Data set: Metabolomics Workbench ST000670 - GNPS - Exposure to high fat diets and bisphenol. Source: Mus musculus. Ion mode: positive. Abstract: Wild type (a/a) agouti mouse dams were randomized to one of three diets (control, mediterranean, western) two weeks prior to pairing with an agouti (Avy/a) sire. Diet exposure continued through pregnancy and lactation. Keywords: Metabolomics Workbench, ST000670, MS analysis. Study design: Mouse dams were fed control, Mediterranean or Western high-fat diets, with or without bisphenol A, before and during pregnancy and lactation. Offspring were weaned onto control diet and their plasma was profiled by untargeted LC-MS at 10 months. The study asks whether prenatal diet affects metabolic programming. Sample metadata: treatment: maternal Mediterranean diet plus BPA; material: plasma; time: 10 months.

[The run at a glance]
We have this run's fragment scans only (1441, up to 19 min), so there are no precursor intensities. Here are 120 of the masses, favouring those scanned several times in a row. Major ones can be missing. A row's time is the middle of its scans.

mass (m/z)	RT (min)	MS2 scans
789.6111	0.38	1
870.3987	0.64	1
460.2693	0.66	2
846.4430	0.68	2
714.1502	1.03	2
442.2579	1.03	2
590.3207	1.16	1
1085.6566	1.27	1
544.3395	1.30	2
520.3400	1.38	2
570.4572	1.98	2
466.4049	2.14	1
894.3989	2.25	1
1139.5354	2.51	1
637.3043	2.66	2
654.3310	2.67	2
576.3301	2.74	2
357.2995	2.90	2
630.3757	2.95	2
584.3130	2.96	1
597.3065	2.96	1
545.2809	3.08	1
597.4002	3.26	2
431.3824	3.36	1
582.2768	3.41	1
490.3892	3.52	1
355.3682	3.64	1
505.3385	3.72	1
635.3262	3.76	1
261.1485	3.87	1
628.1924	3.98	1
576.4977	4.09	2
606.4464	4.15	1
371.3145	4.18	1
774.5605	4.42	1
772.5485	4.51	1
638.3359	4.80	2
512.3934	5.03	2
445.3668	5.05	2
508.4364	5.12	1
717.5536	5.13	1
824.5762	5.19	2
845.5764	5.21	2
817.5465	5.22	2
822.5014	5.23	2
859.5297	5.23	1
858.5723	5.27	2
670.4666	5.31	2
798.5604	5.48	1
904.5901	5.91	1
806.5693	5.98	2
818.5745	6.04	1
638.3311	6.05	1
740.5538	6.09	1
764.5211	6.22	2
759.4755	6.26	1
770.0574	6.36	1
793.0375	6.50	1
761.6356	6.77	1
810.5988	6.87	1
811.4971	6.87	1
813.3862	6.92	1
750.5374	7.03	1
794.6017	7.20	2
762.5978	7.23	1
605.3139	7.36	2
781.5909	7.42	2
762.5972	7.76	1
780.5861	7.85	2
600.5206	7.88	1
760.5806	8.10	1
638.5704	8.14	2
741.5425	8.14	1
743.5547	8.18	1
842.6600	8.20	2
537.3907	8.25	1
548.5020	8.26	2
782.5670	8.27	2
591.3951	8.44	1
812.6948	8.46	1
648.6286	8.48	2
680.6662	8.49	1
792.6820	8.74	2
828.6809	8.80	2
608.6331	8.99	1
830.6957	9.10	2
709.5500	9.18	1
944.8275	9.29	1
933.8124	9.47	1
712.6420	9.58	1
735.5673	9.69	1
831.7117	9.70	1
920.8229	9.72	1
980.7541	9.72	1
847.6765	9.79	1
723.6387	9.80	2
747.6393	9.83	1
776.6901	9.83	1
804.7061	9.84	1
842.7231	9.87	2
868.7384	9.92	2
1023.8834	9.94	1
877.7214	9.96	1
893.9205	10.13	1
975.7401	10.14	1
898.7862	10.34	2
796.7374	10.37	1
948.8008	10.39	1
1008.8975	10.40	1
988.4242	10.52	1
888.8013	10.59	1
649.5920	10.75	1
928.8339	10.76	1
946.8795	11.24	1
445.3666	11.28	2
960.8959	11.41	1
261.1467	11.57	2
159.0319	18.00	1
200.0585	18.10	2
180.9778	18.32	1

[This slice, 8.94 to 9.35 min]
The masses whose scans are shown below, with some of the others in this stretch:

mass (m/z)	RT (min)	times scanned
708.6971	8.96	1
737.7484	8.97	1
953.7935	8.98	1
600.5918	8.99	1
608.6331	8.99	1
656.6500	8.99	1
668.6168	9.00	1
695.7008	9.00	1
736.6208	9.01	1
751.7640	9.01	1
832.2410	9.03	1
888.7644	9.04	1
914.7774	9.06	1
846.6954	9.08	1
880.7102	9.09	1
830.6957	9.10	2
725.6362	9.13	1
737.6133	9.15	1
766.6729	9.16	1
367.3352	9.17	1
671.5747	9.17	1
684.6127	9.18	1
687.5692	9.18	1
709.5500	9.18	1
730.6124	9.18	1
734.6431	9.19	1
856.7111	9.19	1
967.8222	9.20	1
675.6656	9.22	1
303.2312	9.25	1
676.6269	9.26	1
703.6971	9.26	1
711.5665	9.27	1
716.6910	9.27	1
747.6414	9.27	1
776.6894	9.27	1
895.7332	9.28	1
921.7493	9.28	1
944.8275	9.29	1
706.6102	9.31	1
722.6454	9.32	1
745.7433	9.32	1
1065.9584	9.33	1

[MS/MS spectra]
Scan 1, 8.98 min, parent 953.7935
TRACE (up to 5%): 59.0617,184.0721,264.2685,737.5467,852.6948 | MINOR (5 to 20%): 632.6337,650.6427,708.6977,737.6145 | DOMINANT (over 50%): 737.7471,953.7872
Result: Tentative composition C59H105N2O7+. Another ion of the same compound would help confirm this. Confidence 0.60.
Assigned peaks: 264.2685 C18H34N+ | 632.6337 C42H82NO2+ | 650.6427 C42H84NO3+ | 737.6145 C44H83NO7+• | 737.7471 C47H97N2O3+ | 953.7872 C59H105N2O7+ precursor

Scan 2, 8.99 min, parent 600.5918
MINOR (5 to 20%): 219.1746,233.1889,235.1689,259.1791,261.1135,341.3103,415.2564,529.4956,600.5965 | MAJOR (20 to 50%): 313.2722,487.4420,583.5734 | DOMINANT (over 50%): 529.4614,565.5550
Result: The ion is C37H78NO4+.

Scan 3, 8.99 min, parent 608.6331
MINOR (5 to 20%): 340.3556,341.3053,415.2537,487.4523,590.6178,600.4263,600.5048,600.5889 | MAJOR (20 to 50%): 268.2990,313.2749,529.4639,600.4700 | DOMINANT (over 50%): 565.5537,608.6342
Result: C40H82NO2+; most likely C40H81NO2 as [M+H]+. No structure assigned.

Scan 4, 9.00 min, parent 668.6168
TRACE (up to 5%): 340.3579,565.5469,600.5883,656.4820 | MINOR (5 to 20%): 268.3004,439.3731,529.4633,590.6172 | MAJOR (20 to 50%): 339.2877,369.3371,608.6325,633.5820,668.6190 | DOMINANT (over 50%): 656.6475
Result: The ion is C41H82NO5+. Confidence 0.96. Class: Glycerolipids.
Assigned peaks: 268.3004 C18H38N+ | 339.2877 C21H39O3+ | 340.3579 C22H46NO+ | 369.3371 C23H45O3+ | 633.5820 C41H77O4+ (H2O + NH3 lost) | 668.6190 C41H82NO5+ precursor

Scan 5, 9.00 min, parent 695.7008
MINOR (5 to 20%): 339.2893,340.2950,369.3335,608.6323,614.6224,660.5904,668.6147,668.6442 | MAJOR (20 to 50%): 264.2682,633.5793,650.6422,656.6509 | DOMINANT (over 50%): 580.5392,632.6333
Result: Tentative composition C44H91N2O3+.

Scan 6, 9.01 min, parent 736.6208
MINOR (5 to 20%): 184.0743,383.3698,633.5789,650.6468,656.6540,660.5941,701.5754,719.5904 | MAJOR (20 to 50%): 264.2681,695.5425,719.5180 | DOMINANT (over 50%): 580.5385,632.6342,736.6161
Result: Formula candidates: C43H82N3O6+, score 0.15. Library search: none.

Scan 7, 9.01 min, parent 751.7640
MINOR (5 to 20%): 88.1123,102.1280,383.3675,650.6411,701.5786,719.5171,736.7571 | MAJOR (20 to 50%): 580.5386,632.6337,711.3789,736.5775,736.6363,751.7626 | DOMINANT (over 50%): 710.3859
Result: Small ions: 102.1280 C6H16N+, 88.1123 C5H14N+. No confident formula. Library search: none.

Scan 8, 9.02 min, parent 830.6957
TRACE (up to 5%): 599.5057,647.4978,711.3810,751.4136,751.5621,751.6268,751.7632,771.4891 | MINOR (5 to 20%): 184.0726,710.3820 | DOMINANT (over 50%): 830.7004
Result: Level 3: PC O-40:1 | C48H96NO7P | [M+H]+.
Assigned peaks: 184.0726 C5H15NO4P+ | 647.4978 C36H72O7P+ (C12H25N lost) | 751.6268 C45H86NO5P+• | 830.7004 C48H97NO7P+ precursor

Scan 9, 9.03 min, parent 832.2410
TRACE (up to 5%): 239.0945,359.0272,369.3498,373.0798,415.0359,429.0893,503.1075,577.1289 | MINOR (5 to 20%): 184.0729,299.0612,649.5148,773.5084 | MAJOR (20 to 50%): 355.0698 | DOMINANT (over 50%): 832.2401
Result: Likely siloxane background ion. Confidence 0.95.

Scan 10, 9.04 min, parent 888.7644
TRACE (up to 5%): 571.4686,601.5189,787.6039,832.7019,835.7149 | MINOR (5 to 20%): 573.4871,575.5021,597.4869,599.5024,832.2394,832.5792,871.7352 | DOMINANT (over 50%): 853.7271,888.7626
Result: C55H102NO7+; most likely C55H98O7 as [M+NH4]+. No structure assigned. Confidence 0.96.
Assigned peaks: 573.4871 C37H65O4+ | 575.5021 C37H67O4+ | 599.5024 C39H67O4+ | 832.7019 C51H94NO7+ (C4H8 lost) | 853.7271 C55H97O6+ (H2O + NH3 lost) | 871.7352 C55H99O7+ (NH3 lost) | 888.7626 C55H102NO7+ precursor

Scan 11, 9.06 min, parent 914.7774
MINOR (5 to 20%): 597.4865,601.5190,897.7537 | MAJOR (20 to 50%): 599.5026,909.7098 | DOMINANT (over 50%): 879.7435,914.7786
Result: Tentative composition C57H104NO7+.
Assigned peaks: 597.4865 C39H65O4+ | 599.5026 C39H67O4+ | 601.5190 C39H69O4+ | 879.7435 C57H99O6+ (H2O + NH3 lost) | 897.7537 C57H101O7+ (NH3 lost) | 914.7786 C57H104NO7+ precursor

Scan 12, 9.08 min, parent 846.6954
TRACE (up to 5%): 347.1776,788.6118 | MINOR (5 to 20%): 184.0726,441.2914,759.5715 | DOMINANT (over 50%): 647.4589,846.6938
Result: The ion is C48H97NO8P+. A better scan would help confirm this.

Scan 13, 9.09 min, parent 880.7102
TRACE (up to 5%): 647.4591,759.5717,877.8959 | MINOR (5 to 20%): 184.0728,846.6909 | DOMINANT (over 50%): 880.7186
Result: ether phosphatidylcholine; PC O-44:4; C52H98NO7P; [M+H]+.
Assigned peaks: 184.0728 C5H15NO4P+ | 846.6909 C52H95O6P+• | 880.7186 C52H99NO7P+ precursor

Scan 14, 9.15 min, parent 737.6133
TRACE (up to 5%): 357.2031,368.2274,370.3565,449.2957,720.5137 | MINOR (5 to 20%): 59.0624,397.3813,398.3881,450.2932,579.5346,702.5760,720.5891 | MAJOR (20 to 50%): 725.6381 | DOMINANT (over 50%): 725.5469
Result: Precursor loses NH3 to 720.5891, H2O + NH3 to 702.5760. No confident formula. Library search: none.

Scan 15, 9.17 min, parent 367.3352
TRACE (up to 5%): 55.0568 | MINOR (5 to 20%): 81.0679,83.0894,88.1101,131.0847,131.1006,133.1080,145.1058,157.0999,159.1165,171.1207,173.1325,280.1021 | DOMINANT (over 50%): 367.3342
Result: The ion is C27H43+. A better scan would help confirm this.

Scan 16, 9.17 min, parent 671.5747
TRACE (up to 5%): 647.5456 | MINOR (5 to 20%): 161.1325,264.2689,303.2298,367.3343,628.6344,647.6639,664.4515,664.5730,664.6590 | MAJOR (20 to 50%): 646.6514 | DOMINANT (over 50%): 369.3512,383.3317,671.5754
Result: C47H75O2+; most likely C47H74O2 as [M+H]+. No structure assigned. Confidence 0.78.
Assigned peaks: 161.1325 C12H17+ | 367.3343 C27H43+ | 369.3512 C27H45+ | 383.3317 C27H43O+ | 671.5754 C47H75O2+ precursor

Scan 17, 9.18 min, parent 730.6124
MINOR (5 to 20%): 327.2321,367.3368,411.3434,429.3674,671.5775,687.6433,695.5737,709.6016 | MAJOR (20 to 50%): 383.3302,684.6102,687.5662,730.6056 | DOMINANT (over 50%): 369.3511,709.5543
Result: Tentative composition C49H80NO3+. Confidence 0.74.
Assigned peaks: 327.2321 C22H31O2+ | 367.3368 C27H43+ | 369.3511 C27H45+ | 383.3302 C27H43O+ | 671.5775 C47H75O2+ (C2H5NO lost) | 684.6102 C48H78NO+ (CH2O2 lost) | 695.5737 C49H75O2+ (H2O + NH3 lost) | 730.6056 C49H80NO3+ precursor

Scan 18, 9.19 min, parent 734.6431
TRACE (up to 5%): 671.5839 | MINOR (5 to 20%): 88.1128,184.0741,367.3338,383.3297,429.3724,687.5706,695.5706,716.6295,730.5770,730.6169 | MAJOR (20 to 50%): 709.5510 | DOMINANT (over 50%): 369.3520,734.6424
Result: C49H84NO3+; most likely C49H80O3 as [M+NH4]+. No structure assigned. A better scan would help confirm this. Confidence 0.74.
Structure candidates for C49H80O3 [M+NH4]+, most likely first: CCCCCc1oc(C=CCCCCCCCCC(=O)OC2CCC3(C)C(=CCC4C3CCC3(C)C(C(C)CCCC(C)C)CCC43)C2)c(C)c1C 0.27 | none of these 0.73
Assigned peaks: 367.3338 C27H43+ | 369.3520 C27H45+ | 383.3297 C27H43O+ | 429.3724 C29H49O2+ | 734.6424 C49H84NO3+ precursor

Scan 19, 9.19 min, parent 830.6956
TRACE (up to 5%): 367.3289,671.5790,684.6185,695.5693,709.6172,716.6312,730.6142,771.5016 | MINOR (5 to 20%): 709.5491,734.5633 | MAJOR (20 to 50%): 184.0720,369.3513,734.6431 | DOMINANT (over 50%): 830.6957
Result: [M+H]+ of PC O-40:1, C48H96NO7P (rule-based lipid annotation). Sum composition; the individual chains are not resolved.
Assigned peaks: 369.3513 C27H45+ | 716.6312 C42H87NO5P+ (C6H10O2 lost) | 730.6142 C42H85NO6P+ (C6H12O lost) | 734.6431 C42H89NO6P+ (C6H8O lost) | 830.6957 C48H97NO7P+ precursor

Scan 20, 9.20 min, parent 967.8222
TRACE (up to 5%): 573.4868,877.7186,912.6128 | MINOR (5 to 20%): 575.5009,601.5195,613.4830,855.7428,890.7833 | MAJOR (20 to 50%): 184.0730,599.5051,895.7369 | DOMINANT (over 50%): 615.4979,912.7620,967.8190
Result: Tentative composition C57H112N2O7P+.
Assigned peaks: 184.0730 C5H15NO4P+ | 601.5195 C39H69O4+ | 895.7369 C53H102NO7P+• | 967.8190 C57H112N2O7P+ precursor

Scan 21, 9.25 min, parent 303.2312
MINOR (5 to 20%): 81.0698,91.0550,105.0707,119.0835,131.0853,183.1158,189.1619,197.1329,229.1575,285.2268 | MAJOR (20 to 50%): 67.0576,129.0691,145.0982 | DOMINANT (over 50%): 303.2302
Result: The ion is C20H31O2+. Confidence 1.00.
Assigned peaks: 81.0698 C6H9+ | 91.0550 C7H7+ | 105.0707 C8H9+ (C12H22O2 lost) | 129.0691 C10H9+ (C10H22O2 lost) | 131.0853 C10H11+ (C10H20O2 lost) | 229.1575 C16H21O+ (C4H10O lost) | 303.2302 C20H31O2+ precursor

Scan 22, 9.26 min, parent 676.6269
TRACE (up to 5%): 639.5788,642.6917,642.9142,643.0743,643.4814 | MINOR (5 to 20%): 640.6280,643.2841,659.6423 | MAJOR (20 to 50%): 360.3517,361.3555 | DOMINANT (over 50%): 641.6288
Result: Likely inorganic or metal-containing ion. Confidence 0.80.

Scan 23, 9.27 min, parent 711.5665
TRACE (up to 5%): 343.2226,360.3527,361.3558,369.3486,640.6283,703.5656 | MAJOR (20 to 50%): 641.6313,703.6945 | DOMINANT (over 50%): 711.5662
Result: Tentative composition C47H76NaO3+. A better scan would help confirm this.

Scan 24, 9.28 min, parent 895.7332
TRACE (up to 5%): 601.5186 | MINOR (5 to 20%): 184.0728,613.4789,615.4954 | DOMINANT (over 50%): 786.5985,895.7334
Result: The ion is C55H100NaO7+. Another ion of the same compound would help confirm this. Some main peaks are unassigned, so the spectrum may be mixed.

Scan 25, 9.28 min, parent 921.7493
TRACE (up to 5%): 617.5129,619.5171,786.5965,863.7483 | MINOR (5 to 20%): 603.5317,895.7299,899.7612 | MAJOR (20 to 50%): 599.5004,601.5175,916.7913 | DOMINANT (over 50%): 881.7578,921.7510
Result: Tentative composition C57H102NaO7+.

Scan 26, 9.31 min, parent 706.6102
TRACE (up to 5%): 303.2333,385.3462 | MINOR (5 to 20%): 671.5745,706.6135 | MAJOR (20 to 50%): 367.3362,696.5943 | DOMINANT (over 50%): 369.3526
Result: [M+NH4]+ of CE 20:4;O, C47H76O3. Confidence 0.96.
Assigned peaks: 367.3362 C27H43+ | 369.3526 C27H45+ | 671.5745 C47H75O2+ (H2O + NH3 lost) | 706.6135 C47H80NO3+ precursor

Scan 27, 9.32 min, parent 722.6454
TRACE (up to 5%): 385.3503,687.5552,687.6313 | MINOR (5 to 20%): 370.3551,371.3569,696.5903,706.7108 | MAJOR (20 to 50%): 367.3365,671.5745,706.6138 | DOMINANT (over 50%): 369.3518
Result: Tentative composition C48H84NO3+. Confidence 0.80.
Assigned peaks: 367.3365 C27H43+ | 369.3518 C27H45+ | 706.6138 C47H80NO3+ (CH4 lost)

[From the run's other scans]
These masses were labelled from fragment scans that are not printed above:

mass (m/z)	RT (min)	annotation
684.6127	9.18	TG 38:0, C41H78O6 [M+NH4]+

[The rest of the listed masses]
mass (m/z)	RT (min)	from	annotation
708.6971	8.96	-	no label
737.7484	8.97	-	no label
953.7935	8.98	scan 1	tentatively C59H105N2O7+
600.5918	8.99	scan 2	probably C37H78NO4+
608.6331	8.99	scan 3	probably C40H81NO2 [M+H]+
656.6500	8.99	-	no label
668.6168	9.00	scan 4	C41H82NO5+
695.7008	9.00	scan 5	tentatively C44H91N2O3+
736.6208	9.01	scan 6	no label
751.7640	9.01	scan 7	no label
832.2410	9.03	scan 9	probably a siloxane background ion
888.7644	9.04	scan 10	probably C55H98O7 [M+NH4]+
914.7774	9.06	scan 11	tentatively C57H104NO7+
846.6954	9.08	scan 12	probably C48H97NO8P+
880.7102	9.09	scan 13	PC O-44:4, C52H98NO7P [M+H]+
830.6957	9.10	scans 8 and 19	PC O-40:1, C48H96NO7P [M+H]+
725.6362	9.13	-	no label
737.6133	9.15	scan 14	no label
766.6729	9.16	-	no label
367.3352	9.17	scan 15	probably C27H43+
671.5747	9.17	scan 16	probably C47H74O2 [M+H]+
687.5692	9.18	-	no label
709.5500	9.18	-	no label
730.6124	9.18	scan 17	tentatively C49H80NO3+
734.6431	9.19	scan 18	probably C49H80O3 [M+NH4]+
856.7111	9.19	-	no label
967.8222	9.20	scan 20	tentatively C57H112N2O7P+
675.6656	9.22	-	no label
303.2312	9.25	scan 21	C20H31O2+
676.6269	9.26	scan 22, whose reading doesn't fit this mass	no label
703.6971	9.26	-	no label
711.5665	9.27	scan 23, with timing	probably [M+Na]+ of the molecule that gives 706.6102 (CE 20:4;O)
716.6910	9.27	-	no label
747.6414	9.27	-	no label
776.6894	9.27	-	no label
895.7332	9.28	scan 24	probably C55H100NaO7+ (the spectrum may be mixed)
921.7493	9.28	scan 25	tentatively C57H102NaO7+
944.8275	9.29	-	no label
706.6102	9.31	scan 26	CE 20:4;O, C47H76O3 [M+NH4]+
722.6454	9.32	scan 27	tentatively C48H84NO3+
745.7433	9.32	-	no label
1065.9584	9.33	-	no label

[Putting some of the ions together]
- At 9.31 min, 2 masses probably come from one molecule, CE 20:4;O (C47H76O3): 706.6102 [M+NH4]+ and 711.5665 [M+Na]+.